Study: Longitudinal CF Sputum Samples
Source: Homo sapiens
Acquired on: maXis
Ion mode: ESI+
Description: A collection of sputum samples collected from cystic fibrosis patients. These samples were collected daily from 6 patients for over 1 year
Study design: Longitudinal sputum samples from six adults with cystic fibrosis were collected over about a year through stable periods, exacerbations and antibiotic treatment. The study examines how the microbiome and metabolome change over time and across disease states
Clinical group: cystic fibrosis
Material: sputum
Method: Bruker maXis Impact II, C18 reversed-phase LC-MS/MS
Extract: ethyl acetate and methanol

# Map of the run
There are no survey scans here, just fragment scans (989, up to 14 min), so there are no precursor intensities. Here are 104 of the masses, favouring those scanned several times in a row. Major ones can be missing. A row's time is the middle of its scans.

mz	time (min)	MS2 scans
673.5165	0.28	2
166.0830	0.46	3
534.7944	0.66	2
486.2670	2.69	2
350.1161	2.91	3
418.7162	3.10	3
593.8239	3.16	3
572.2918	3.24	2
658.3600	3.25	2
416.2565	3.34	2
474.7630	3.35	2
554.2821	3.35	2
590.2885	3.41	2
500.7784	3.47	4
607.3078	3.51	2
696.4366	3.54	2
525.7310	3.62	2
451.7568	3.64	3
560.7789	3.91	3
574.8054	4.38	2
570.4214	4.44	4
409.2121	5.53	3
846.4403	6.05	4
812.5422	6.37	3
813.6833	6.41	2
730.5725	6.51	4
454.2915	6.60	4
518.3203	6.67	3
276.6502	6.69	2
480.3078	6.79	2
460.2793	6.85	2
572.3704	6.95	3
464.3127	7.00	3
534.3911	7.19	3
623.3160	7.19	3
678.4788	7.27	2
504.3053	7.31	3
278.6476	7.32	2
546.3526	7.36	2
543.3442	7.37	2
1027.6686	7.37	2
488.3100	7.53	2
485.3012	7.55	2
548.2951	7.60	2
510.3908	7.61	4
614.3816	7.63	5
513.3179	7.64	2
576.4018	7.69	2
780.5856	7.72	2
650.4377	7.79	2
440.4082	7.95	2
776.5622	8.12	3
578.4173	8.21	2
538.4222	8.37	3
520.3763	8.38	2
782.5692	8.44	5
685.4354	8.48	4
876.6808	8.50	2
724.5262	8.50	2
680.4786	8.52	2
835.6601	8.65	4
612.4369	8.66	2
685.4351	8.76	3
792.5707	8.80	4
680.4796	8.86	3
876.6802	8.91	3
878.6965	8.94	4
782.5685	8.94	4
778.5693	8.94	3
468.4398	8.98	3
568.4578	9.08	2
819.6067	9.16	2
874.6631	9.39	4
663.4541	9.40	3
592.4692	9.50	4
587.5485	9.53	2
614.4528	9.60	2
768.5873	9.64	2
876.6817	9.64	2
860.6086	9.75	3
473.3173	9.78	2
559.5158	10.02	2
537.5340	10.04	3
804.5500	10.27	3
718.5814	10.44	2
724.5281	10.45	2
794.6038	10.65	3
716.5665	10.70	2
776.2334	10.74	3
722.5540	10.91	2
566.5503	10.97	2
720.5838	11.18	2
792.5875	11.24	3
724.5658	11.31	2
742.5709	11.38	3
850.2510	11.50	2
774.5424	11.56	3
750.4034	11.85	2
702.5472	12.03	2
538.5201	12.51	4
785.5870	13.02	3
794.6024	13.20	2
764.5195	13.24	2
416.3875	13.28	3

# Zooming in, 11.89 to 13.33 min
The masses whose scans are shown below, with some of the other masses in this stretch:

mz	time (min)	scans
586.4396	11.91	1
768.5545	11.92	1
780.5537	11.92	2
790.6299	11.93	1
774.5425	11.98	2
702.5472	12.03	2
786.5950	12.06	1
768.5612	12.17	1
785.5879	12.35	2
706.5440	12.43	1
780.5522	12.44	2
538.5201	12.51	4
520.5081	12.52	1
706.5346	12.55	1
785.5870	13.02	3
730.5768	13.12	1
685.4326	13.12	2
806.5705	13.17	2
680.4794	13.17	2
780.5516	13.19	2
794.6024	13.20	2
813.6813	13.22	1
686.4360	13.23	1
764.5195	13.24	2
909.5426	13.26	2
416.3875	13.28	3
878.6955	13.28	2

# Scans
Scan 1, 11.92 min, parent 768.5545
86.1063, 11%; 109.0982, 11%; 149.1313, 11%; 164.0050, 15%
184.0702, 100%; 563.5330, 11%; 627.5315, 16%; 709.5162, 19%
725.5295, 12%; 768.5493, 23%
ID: Tentative composition C43H79NO8P+.

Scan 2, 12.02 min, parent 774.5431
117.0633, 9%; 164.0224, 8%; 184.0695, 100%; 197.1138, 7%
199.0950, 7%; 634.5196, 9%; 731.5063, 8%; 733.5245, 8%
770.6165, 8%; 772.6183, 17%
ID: Tentative composition C45H77NO7P+.

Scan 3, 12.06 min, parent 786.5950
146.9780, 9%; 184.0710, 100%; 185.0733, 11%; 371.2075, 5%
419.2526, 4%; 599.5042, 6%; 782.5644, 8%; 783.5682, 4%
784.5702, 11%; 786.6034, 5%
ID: Tentative composition C44H85NO8P+. This scan alone may not settle the call.

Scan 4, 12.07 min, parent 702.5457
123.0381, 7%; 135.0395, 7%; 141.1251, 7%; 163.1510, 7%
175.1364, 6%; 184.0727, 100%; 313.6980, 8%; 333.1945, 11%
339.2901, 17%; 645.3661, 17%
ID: Tentative composition C39H77NO7P+. (p = 0.89) Class: Glycerophospholipids. This scan alone may not settle the call.

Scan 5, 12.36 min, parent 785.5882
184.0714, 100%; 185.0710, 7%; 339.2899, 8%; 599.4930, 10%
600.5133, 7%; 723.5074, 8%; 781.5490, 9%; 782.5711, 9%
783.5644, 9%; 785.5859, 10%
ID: Tentative composition C44H83NO8P+. The selected precursor is its M+1 isotope peak.

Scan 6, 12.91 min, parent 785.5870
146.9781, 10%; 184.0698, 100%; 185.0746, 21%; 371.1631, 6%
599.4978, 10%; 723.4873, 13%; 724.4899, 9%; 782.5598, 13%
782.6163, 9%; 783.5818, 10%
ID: Tentative composition C44H83NO8P+. The selected precursor is its M+1 isotope peak.

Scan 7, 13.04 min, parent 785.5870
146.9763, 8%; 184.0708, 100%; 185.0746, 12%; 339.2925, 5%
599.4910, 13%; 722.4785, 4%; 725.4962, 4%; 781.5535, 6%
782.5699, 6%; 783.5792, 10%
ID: Composition C44H83NO8P+; not identified further. The selected precursor is its M+1 isotope peak.

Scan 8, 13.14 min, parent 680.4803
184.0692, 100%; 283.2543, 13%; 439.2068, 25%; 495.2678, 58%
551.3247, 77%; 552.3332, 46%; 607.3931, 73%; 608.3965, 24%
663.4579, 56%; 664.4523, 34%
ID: Tentative composition C42H67NO4P+. This scan alone may not settle the call.

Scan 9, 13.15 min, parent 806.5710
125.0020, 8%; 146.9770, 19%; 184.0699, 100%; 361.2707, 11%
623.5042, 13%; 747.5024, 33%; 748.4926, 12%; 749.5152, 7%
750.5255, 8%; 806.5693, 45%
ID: Composition C46H81NO8P+; not identified further. This scan alone may not settle the call.

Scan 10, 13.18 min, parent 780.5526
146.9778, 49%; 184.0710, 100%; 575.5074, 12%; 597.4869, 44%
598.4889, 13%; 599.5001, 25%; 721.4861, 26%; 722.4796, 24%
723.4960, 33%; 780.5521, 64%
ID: Tentative composition C42H80NNaO8P+. (p = 0.62)

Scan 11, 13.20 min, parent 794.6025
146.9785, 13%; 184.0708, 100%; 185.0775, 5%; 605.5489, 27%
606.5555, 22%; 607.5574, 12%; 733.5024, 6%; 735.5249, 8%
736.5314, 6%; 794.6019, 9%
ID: Tentative composition C46H85NO7P+. This scan alone may not settle the call.

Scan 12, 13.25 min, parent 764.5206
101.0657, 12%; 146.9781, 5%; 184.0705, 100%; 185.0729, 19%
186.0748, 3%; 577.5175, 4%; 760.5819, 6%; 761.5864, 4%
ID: Composition C43H75NO8P+; not identified further. This scan alone may not settle the call.

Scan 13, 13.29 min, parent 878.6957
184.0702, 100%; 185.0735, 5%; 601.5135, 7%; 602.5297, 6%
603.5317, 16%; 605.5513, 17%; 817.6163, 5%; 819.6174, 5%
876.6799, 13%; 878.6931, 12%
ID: Tentative composition C52H97NO7P+. This scan alone may not settle the call.

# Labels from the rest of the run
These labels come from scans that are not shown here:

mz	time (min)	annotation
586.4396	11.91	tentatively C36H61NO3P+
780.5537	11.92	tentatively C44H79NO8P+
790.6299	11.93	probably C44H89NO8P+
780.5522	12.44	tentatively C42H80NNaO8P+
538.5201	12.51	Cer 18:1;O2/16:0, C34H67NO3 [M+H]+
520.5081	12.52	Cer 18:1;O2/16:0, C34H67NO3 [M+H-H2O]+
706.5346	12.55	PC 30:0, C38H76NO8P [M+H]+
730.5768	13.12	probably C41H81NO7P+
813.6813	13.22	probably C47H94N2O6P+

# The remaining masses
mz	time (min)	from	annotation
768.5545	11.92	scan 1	tentatively C43H79NO8P+
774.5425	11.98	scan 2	tentatively C45H77NO7P+
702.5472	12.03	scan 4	tentatively C39H77NO7P+
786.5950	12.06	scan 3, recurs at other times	tentatively C44H85NO8P+ (perhaps background, or a peak's tail)
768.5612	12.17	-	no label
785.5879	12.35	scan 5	perhaps an isotope peak of C44H83NO8P+
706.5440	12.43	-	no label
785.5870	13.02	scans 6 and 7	perhaps an isotope peak of C44H83NO8P+
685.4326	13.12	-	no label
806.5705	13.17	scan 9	probably C46H81NO8P+
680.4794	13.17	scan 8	tentatively C42H67NO4P+
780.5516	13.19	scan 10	tentatively C42H80NNaO8P+
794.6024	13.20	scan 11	tentatively C46H85NO7P+
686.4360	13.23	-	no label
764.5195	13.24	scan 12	probably C43H75NO8P+
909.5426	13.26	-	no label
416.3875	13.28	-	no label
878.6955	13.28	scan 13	tentatively C52H97NO7P+